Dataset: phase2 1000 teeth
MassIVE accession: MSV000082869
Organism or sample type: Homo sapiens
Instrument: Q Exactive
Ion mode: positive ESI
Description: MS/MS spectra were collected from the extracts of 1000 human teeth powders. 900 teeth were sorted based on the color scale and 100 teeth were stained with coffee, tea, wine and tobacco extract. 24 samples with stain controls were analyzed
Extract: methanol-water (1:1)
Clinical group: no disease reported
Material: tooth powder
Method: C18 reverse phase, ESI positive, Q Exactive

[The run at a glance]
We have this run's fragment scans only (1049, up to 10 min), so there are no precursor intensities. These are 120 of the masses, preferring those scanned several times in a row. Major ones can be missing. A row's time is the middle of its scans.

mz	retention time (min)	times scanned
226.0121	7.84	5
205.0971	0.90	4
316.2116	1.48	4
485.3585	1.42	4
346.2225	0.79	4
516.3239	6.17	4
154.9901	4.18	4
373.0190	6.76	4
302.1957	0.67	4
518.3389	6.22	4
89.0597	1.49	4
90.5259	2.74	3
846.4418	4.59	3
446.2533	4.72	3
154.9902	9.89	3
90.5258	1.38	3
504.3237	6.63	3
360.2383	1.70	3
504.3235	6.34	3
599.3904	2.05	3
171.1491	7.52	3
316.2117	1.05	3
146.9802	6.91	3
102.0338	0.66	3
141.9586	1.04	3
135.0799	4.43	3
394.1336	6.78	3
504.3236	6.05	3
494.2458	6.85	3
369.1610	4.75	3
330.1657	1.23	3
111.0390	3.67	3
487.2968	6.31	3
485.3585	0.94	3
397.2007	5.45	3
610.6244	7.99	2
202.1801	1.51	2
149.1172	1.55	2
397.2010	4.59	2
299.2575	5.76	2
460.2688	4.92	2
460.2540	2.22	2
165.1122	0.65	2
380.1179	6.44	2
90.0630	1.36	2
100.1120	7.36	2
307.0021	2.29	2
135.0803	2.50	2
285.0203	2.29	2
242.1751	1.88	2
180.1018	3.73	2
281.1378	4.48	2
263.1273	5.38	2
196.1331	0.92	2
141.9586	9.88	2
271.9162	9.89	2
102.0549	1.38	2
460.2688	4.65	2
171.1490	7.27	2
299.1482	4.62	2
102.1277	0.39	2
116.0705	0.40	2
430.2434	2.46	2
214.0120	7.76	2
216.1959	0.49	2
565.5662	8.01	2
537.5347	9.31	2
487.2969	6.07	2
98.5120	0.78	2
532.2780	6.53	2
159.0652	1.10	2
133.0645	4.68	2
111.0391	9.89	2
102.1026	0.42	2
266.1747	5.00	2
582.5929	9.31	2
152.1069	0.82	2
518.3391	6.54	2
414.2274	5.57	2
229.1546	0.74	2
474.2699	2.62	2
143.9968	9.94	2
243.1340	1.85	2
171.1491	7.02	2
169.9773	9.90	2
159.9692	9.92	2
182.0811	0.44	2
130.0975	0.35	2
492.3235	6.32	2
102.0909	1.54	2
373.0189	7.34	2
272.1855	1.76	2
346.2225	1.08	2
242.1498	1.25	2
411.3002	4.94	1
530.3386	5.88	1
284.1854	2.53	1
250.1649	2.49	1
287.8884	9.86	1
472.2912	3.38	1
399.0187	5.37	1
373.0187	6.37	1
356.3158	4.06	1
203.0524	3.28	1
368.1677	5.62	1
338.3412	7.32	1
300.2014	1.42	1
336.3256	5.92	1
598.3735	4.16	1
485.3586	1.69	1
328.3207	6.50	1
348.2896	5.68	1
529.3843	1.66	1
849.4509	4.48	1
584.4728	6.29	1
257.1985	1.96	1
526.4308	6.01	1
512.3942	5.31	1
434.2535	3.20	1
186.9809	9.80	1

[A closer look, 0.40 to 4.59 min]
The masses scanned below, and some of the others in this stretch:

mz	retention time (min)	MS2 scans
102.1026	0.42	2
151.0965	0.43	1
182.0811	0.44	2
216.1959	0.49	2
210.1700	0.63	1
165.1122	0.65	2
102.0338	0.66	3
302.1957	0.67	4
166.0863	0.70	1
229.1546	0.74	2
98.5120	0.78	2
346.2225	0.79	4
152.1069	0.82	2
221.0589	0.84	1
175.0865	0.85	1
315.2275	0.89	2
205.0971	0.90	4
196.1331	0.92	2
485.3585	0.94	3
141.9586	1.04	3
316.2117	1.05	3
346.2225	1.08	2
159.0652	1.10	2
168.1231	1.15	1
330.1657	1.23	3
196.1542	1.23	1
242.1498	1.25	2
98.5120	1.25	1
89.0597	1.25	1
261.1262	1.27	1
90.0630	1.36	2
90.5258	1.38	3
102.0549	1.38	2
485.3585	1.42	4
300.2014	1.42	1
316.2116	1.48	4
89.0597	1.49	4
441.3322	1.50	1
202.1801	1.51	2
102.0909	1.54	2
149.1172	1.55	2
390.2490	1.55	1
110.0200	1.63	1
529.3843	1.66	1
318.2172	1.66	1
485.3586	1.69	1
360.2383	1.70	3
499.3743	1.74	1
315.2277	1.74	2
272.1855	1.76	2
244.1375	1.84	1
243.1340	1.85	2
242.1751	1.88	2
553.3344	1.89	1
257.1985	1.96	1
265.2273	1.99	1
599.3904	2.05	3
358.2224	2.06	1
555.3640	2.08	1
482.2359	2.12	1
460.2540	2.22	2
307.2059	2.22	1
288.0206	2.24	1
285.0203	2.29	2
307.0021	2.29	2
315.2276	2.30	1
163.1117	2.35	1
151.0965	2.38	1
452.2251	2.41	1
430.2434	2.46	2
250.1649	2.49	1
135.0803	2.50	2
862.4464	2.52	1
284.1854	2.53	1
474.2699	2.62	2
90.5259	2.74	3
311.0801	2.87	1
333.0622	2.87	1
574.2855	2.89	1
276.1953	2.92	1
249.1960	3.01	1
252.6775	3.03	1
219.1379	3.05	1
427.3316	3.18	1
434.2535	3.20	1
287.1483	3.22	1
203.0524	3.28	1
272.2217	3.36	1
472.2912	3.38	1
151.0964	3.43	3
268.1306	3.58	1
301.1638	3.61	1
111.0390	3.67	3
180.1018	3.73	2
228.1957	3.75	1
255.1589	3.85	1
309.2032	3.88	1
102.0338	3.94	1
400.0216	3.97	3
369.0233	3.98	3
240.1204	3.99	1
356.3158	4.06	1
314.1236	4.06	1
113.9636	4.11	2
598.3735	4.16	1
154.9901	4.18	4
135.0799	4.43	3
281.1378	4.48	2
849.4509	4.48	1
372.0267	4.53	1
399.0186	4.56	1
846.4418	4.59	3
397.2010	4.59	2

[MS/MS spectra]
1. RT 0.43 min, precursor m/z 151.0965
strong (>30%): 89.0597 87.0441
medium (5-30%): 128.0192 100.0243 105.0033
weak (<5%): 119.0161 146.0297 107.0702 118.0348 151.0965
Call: Composition C6H15O4+; not identified further. Likely class: Organooxygen compounds.
Peaks: 87.0441 C4H7O2+; 89.0597 C4H9O2+; 107.0702 C4H11O3+; 151.0965 C6H15O4+ (precursor)

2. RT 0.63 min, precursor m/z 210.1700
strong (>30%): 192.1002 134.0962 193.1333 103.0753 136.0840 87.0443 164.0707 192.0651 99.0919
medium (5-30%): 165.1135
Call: Fragments with one fitting formula: 165.1135 C8H13N4+, 99.0919 C5H11N2+. Formula: undetermined. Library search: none.

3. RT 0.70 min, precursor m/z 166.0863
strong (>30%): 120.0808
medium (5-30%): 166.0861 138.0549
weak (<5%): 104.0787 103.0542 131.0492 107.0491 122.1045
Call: Phenylalanine, C9H11NO2, [M+H]+, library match (level 2). SMILES NC(Cc1ccccc1)C(=O)O.
Peaks: 103.0542 C8H7+; 107.0491 C7H7O+; 120.0808 C8H10N+; 131.0492 C9H7O+; 166.0861 C9H12NO2+ (precursor)

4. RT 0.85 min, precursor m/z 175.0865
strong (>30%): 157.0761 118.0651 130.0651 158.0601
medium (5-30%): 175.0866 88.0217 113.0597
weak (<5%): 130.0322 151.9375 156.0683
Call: Likely formula C10H10N2O ([M+H]+, ion C10H11N2O+).
Peaks: 118.0651 C8H8N+; 130.0651 C9H8N+; 157.0761 C10H9N2+; 158.0601 C10H8NO+; 175.0866 C10H11N2O+ (precursor)
Chance of each structure for C10H10N2O [M+H]+: 2-amino-1-(1H-indol-3-yl)ethanone, NCC(=O)c1c[nH]c2ccccc12 (0.33); something else (0.67)

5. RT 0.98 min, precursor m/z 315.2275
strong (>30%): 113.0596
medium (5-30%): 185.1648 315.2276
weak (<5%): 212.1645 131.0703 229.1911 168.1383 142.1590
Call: Likely formula C16H30N2O4 ([M+H]+, ion C16H31N2O4+).
Peaks: 113.0596 C6H9O2+; 131.0703 C6H11O3+; 185.1648 C10H21N2O+; 212.1645 C12H22NO2+; 315.2276 C16H31N2O4+ (precursor)

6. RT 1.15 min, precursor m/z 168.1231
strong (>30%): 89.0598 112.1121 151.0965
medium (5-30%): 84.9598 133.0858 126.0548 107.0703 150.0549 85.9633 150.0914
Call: Likely formula C6H14O4 ([M+NH4]+, ion C6H18NO4+). A better scan would help confirm this.
Peaks: 89.0598 C4H9O2+; 107.0703 C4H11O3+; 133.0858 C6H13O3+; 151.0965 C6H15O4+
Chance of each structure for C6H14O4 [M+NH4]+: Triethylene glycol, OCCOCCOCCO (0.36); something else (0.64)

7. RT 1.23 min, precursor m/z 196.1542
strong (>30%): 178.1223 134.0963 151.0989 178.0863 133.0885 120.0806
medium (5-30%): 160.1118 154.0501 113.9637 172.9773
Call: Tentative composition C8H22NO4+. This ion alone may not settle the call.

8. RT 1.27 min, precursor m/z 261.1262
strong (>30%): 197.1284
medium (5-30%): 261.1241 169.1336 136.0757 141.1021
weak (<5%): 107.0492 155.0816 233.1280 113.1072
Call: Likely formula C11H20N2O3S ([M+H]+, ion C11H21N2O3S+).
Peaks: 136.0757 C8H10NO+; 141.1021 C7H13N2O+; 169.1336 C9H17N2O+; 197.1284 C10H17N2O2+; 261.1241 C11H21N2O3S+ (precursor)

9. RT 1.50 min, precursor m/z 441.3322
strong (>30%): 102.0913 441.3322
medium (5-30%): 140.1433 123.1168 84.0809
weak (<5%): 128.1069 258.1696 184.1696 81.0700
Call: Composition C24H45N2O5+; not identified further.
Peaks: 84.0809 C5H10N+; 102.0913 C5H12NO+; 123.1168 C9H15+; 128.1069 C7H14NO+; 140.1433 C9H18N+; 258.1696 C13H24NO4+; 441.3322 C24H45N2O5+ (precursor)

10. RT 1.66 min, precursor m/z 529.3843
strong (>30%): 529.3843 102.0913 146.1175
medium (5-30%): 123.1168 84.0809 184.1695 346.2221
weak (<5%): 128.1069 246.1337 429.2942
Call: Likely formula C28H52N2O7 ([M+H]+, ion C28H53N2O7+).
Peaks: 84.0809 C5H10N+; 102.0913 C5H12NO+; 123.1168 C9H15+; 128.1069 C7H14NO+; 146.1175 C7H16NO2+; 184.1695 C11H22NO+; 246.1337 C11H20NO5+; 346.2221 C17H32NO6+; 529.3843 C28H53N2O7+ (precursor)

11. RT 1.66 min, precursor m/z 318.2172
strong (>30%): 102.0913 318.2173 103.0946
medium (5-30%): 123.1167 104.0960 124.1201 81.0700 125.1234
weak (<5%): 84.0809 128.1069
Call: Fragments with one fitting formula: 123.1167 C9H15+, 102.0913 C5H12NO+, 81.0700 C6H9+. Formula: undetermined. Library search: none.

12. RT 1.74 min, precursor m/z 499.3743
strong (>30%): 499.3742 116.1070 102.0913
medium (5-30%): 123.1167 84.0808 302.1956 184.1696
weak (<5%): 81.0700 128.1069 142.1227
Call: Likely formula C27H50N2O6 ([M+H]+, ion C27H51N2O6+).
Peaks: 81.0700 C6H9+; 84.0808 C5H10N+; 102.0913 C5H12NO+; 116.1070 C6H14NO+; 123.1167 C9H15+; 128.1069 C7H14NO+; 142.1227 C8H16NO+; 184.1696 C11H22NO+; 302.1956 C15H28NO5+; 499.3742 C27H51N2O6+ (precursor)

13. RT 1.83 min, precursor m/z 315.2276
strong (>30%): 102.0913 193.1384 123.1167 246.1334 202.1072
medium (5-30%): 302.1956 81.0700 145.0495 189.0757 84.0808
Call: Tentative composition C16H31N2O4+.
Peaks: 81.0700 C6H9+; 84.0808 C5H10N+; 102.0913 C5H12NO+; 123.1167 C9H15+; 145.0495 C6H9O4+; 202.1072 C9H16NO4+

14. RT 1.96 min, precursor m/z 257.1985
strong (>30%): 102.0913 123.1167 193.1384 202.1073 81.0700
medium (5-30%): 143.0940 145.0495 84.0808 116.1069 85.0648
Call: Fragments with one fitting formula: 123.1167 C9H15+, 116.1069 C6H14NO+, 102.0913 C5H12NO+, 84.0808 C5H10N+, 81.0700 C6H9+. Commonly read as 84.0808 (lysine or pipecolate immonium), though other structures fit. Formula: undetermined. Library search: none.

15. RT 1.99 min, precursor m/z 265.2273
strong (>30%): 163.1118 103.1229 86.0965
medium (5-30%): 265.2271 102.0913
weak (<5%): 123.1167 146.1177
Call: Composition C16H29N2O+; not identified further.
Peaks: 86.0965 C5H12N+; 102.0913 C5H12NO+; 103.1229 C5H15N2+; 123.1167 C9H15+; 163.1118 C11H15O+; 265.2271 C16H29N2O+ (precursor)

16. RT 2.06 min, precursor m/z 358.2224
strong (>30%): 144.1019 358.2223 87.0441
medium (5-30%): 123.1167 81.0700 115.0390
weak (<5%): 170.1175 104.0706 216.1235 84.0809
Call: Composition C18H32NO6+; not identified further.
Peaks: 81.0700 C6H9+; 87.0441 C4H7O2+; 115.0390 C5H7O3+; 123.1167 C9H15+; 144.1019 C7H14NO2+; 358.2223 C18H32NO6+ (precursor)

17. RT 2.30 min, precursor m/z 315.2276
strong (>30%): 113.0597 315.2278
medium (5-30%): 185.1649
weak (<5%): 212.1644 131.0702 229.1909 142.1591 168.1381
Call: Likely formula C16H30N2O4 ([M+H]+, ion C16H31N2O4+).
Peaks: 113.0597 C6H9O2+; 185.1649 C10H21N2O+; 212.1644 C12H22NO2+; 315.2278 C16H31N2O4+ (precursor)

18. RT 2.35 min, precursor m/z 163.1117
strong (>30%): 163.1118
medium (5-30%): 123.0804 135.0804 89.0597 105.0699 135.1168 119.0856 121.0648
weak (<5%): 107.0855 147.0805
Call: Composition C11H15O+; not identified further.
Peaks: 105.0699 C8H9+; 107.0855 C8H11+; 119.0856 C9H11+; 121.0648 C8H9O+; 123.0804 C8H11O+; 135.0804 C9H11O+; 135.1168 C10H15+; 147.0805 C10H11O+; 163.1118 C11H15O+ (precursor)

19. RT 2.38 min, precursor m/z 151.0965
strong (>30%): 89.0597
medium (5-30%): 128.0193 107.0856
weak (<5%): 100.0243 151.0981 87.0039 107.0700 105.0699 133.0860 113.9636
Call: Likely Triethylene glycol, OCCOCCOCCO (C6H14O4, [M+H]+). Likely class: Organooxygen compounds.
Peaks: 89.0597 C4H9O2+; 151.0981 C6H15O4+ (precursor)
Chance of each structure for C6H14O4 [M+H]+: Triethylene glycol, OCCOCCOCCO (0.80); something else (0.20)

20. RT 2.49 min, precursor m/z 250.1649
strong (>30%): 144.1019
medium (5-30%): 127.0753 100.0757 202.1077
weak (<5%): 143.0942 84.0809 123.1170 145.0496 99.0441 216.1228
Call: Composition C11H24NO5+; not identified further. Likely class: Carboxylic acids and derivatives.
Peaks: 100.0757 C5H10NO+; 127.0753 C7H11O2+; 144.1019 C7H14NO2+; 202.1077 C9H16NO4+

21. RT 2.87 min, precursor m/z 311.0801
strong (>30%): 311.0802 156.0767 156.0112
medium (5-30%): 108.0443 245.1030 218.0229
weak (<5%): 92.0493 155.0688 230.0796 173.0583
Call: Neutral formula C12H14N4O4S ([M+H]+); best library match Sulfadimethoxine, SMILES c1cc(N)ccc1S(=O)(=O)Nc1cc(OC)nc(OC)n1.
Peaks: 92.0493 C6H6N+; 108.0443 C6H6NO+; 156.0112 C6H6NO2S+; 156.0767 C6H10N3O2+; 218.0229 C6H8N3O4S+; 245.1030 C12H13N4O2+; 311.0802 C12H15N4O4S+ (precursor)

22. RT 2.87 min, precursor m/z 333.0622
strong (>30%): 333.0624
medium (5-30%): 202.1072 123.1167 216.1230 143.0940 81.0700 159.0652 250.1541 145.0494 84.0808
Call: Appears at about the same time as scan 21, and the two masses fit one molecule, C12H14N4O4S, as [M+H]+ there and [M+Na]+ here. So this ion is probably C12H14N4NaO4S+.

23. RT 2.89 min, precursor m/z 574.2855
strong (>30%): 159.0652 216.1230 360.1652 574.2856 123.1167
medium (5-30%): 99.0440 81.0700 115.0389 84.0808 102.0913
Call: Tentative composition C27H44NO12+.
Peaks: 81.0700 C6H9+; 84.0808 C5H10N+; 99.0440 C5H7O2+; 102.0913 C5H12NO+; 115.0389 C5H7O3+; 123.1167 C9H15+; 159.0652 C7H11O4+; 216.1230 C10H18NO4+; 360.1652 C16H26NO8+; 574.2856 C27H44NO12+ (precursor)

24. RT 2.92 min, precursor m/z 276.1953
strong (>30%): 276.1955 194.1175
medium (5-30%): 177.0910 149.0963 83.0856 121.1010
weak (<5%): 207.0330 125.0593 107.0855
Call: Composition C17H26NO2+; not identified further.
Peaks: 83.0856 C6H11+; 121.1010 C9H13+; 125.0593 C7H9O2+; 149.0963 C10H13O+; 177.0910 C11H13O2+; 194.1175 C11H16NO2+; 276.1955 C17H26NO2+ (precursor)

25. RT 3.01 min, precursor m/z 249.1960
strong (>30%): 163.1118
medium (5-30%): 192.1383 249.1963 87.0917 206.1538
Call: Composition C15H25N2O+; not identified further.
Peaks: 87.0917 C4H11N2+; 163.1118 C11H15O+; 192.1383 C12H18NO+; 206.1538 C13H20NO+; 249.1963 C15H25N2O+ (precursor)

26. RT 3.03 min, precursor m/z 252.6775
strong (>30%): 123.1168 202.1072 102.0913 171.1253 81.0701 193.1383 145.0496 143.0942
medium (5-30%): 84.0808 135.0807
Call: Formula: undetermined. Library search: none.

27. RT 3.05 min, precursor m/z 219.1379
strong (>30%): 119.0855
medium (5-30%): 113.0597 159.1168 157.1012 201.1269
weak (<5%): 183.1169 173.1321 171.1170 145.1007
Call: Composition C14H19O2+; not identified further.
Peaks: 113.0597 C6H9O2+; 119.0855 C9H11+; 157.1012 C12H13+; 159.1168 C12H15+; 183.1169 C14H15+; 201.1269 C14H17O+

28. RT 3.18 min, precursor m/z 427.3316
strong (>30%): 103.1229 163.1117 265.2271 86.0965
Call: Likely formula C27H42N2O2 ([M+H]+, ion C27H43N2O2+).
Peaks: 86.0965 C5H12N+; 103.1229 C5H15N2+; 163.1117 C11H15O+; 265.2271 C16H29N2O+

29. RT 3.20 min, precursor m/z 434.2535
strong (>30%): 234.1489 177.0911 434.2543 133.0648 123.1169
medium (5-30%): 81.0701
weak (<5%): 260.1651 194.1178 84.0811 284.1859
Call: Tentative composition C24H36NO6+. This ion alone may not settle the call.
Peaks: 81.0701 C6H9+; 84.0811 C5H10N+; 123.1169 C9H15+; 133.0648 C9H9O+; 177.0911 C11H13O2+; 194.1178 C11H16NO2+; 234.1489 C14H20NO2+; 260.1651 C16H22NO2+; 434.2543 C24H36NO6+ (precursor)

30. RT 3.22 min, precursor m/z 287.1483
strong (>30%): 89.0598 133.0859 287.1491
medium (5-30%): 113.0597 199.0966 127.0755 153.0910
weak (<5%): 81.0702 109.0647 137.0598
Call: Formula only (level 4): ion C14H23O6+; adduct uncertain.
Peaks: 81.0702 C6H9+; 89.0598 C4H9O2+; 109.0647 C7H9O+; 113.0597 C6H9O2+; 127.0755 C7H11O2+; 133.0859 C6H13O3+; 137.0598 C8H9O2+; 153.0910 C9H13O2+; 199.0966 C10H15O4+; 287.1491 C14H23O6+ (precursor)

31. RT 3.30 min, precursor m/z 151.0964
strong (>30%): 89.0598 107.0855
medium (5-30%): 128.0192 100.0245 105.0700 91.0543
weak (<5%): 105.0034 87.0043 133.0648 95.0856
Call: Likely Triethylene glycol, OCCOCCOCCO (C6H14O4, [M+H]+). Likely class: Organooxygen compounds.
Peaks: 89.0598 C4H9O2+
Chance of each structure for C6H14O4 [M+H]+: Triethylene glycol, OCCOCCOCCO (0.78); something else (0.22)

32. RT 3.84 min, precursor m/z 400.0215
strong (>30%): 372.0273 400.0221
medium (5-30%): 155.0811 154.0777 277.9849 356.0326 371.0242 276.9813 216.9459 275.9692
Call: Neutral losses: CO to 372.0273, CO2 to 356.0326. Fragments with one fitting formula: 155.0811 C7H11N2O2+. Formula: undetermined. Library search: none.

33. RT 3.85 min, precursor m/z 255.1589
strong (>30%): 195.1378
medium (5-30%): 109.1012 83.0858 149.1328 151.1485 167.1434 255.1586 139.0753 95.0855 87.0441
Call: Likely formula C14H22O4 ([M+H]+, ion C14H23O4+).
Peaks: 83.0858 C6H11+; 87.0441 C4H7O2+; 95.0855 C7H11+; 109.1012 C8H13+; 139.0753 C8H11O2+; 149.1328 C11H17+; 151.1485 C11H19+; 167.1434 C11H19O+; 195.1378 C12H19O2+; 255.1586 C14H23O4+ (precursor)

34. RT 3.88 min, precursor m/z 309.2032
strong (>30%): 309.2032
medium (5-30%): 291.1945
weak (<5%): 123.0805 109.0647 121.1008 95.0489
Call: Tentative composition C16H30NaO4+.
Peaks: 95.0489 C6H7O+; 109.0647 C7H9O+; 121.1008 C9H13+; 123.0805 C8H11O+; 309.2032 C16H30NaO4+ (precursor)

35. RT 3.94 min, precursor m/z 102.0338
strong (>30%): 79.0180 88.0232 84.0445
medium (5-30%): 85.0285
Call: Composition C7H4N+; not identified further. This ion alone may not settle the call. Some main peaks are unassigned, so the spectrum may be mixed.

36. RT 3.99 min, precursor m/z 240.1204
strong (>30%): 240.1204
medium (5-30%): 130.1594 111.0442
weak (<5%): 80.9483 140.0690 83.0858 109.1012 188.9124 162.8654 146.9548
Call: Tentative composition C10H19NNaO4+. A better scan would help confirm this.

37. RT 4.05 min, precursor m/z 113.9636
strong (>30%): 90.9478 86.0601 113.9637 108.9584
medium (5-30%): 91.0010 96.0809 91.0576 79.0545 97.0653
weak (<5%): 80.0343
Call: Formula: undetermined. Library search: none.

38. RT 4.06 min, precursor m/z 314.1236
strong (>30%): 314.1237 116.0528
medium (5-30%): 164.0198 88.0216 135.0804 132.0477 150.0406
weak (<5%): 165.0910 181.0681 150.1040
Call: Ranked ion formulas (unconfirmed): C15H24NO2S2+, score 0.60. Top candidate: [M+H]+ of C15H23NO2S2. If C15H24NO2S2+: fragments: 181.0681 C10H13OS+, 165.0910 C10H13O2+, 164.0198 C5H10NOS2+, 150.0406 C5H12NS2+, 135.0804 C9H11O+, 132.0477 C5H10NOS+, 116.0528 C5H10NS+, 88.0216 C3H6NS+. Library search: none.

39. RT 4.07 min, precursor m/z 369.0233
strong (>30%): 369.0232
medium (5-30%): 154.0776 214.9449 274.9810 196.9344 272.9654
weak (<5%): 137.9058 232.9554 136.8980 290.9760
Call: Likely inorganic or metal-containing ion.

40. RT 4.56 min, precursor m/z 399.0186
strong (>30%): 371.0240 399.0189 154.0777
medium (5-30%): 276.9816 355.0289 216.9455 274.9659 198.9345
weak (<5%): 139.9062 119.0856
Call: Neutral losses: CO to 371.0240, CO2 to 355.0289. Ranked ion formulas (unconfirmed): C15H16BrN2O6+, score 0.47. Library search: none.

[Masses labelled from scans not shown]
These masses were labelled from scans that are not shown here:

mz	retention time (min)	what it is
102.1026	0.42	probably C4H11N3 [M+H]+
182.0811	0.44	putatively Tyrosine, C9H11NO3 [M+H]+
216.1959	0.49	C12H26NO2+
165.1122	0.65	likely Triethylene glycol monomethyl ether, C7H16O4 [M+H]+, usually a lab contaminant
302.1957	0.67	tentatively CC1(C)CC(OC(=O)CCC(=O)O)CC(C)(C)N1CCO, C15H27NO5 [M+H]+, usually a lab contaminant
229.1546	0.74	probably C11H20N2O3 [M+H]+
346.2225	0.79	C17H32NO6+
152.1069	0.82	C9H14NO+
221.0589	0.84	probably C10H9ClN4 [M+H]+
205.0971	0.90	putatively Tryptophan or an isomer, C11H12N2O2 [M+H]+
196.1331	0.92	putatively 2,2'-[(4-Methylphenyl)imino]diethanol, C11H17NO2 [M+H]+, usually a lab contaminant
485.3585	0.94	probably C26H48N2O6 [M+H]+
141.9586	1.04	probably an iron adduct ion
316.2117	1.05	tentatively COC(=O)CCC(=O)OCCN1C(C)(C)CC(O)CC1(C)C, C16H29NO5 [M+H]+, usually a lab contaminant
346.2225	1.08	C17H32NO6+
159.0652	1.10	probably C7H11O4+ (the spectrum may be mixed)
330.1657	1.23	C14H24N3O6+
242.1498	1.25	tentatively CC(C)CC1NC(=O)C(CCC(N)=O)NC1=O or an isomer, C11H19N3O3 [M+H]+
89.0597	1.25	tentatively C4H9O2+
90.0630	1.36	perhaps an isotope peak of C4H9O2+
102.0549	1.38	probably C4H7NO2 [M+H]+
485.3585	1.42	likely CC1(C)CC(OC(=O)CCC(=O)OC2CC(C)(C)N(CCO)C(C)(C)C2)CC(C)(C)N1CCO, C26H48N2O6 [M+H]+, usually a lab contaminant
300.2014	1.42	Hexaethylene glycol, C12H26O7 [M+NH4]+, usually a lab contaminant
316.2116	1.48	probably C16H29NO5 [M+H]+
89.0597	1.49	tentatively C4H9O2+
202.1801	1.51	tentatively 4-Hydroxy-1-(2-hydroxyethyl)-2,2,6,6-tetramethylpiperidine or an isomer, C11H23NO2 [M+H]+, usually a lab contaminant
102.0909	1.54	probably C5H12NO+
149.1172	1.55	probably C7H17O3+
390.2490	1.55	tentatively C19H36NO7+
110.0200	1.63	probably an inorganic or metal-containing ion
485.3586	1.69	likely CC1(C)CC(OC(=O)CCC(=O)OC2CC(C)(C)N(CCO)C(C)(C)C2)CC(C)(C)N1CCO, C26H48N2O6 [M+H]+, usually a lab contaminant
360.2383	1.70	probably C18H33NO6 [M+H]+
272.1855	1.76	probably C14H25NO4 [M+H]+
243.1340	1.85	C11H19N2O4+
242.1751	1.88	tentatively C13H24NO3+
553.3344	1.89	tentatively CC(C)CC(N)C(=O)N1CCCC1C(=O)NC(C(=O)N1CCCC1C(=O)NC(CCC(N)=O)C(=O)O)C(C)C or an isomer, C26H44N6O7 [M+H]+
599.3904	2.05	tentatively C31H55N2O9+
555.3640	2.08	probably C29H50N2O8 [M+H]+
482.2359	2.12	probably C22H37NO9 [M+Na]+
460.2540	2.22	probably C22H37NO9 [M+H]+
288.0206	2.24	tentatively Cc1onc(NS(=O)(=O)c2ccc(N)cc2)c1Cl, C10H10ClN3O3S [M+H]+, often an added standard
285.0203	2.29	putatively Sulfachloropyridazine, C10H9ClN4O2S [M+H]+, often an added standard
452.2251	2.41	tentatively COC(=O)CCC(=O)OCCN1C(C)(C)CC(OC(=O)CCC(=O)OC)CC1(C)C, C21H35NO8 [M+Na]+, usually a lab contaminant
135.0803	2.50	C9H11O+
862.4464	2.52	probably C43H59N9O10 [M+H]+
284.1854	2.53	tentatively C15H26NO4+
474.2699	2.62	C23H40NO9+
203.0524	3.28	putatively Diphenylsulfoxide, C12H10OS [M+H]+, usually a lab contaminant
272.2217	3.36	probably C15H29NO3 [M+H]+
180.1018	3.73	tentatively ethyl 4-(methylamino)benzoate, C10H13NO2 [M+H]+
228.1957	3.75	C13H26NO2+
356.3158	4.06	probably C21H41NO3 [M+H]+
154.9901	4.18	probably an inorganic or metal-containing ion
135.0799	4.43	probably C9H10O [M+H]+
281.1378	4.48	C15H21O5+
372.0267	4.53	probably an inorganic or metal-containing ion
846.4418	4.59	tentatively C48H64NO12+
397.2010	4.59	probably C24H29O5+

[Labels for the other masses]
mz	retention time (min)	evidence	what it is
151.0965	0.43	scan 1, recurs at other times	C6H15O4+ (perhaps background, or a peak's tail)
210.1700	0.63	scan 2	no label
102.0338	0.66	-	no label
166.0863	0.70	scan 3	putatively Phenylalanine, C9H11NO2 [M+H]+
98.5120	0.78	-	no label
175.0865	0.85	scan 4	probably C10H10N2O [M+H]+
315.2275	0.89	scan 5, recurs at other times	probably C16H30N2O4 [M+H]+ (perhaps background, or a peak's tail)
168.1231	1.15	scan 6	probably C6H14O4 [M+NH4]+
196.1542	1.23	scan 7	tentatively C8H22NO4+
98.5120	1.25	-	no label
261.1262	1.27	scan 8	probably C11H20N2O3S [M+H]+
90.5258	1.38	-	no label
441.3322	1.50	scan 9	C24H45N2O5+
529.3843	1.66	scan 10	probably C28H52N2O7 [M+H]+
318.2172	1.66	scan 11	no label
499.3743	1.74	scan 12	probably C27H50N2O6 [M+H]+
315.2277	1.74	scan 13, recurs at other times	tentatively C16H31N2O4+ (perhaps background, or a peak's tail)
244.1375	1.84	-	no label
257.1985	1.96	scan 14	no label
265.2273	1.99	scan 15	C16H29N2O+
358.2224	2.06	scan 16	C18H32NO6+
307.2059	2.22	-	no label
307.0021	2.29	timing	probably [M+Na]+ of the molecule that gives 285.0203 (putatively Sulfachloropyridazine), often an added standard
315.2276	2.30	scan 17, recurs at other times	probably C16H30N2O4 [M+H]+ (perhaps background, or a peak's tail)
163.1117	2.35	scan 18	C11H15O+
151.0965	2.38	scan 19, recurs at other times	likely Triethylene glycol, C6H14O4 [M+H]+, usually a lab contaminant (perhaps background, or a peak's tail)
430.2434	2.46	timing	probably [M+H]+ of the molecule that gives 452.2251 (C21H35NO8), usually a lab contaminant
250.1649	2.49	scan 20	C11H24NO5+
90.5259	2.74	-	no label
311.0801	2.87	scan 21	putatively Sulfadimethoxine, C12H14N4O4S [M+H]+, often an added standard
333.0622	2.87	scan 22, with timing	probably [M+Na]+ of the molecule that gives 311.0801 (putatively Sulfadimethoxine), often an added standard
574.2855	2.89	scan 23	tentatively C27H44NO12+
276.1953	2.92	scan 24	C17H26NO2+
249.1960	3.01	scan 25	C15H25N2O+
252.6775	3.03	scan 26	no label
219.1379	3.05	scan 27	C14H19O2+
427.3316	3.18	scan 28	probably C27H42N2O2 [M+H]+
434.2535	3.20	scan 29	tentatively C24H36NO6+
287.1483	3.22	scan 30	C14H23O6+
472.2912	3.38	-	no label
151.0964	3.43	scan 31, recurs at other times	likely Triethylene glycol, C6H14O4 [M+H]+, usually a lab contaminant (perhaps background, or a peak's tail)
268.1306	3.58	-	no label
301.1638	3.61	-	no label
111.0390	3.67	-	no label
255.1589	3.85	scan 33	probably C14H22O4 [M+H]+
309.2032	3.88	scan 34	tentatively C16H30NaO4+
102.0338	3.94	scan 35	probably C7H4N+ (the spectrum may be mixed)
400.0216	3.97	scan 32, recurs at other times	no label (perhaps background, or a peak's tail)
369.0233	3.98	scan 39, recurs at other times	probably an inorganic or metal-containing ion (perhaps background, or a peak's tail)
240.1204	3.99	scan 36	tentatively C10H19NNaO4+
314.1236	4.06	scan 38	no label
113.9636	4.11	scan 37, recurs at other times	no label (perhaps background, or a peak's tail)
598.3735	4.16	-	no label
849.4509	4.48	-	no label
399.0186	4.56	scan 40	no label

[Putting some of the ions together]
- At 2.29 min, 2 masses probably come from one molecule, putatively Sulfachloropyridazine (C10H9ClN4O2S), often an added standard: 285.0203 [M+H]+ and 307.0021 [M+Na]+.
- At 2.41 min, 2 masses probably come from one molecule, tentatively COC(=O)CCC(=O)OCCN1C(C)(C)CC(OC(=O)CCC(=O)OC)CC1(C)C (C21H35NO8), usually a lab contaminant: 452.2251 [M+Na]+ and 430.2434 [M+H]+.
- At 2.87 min, 2 masses probably come from one molecule, putatively Sulfadimethoxine (C12H14N4O4S), often an added standard: 311.0801 [M+H]+ and 333.0622 [M+Na]+.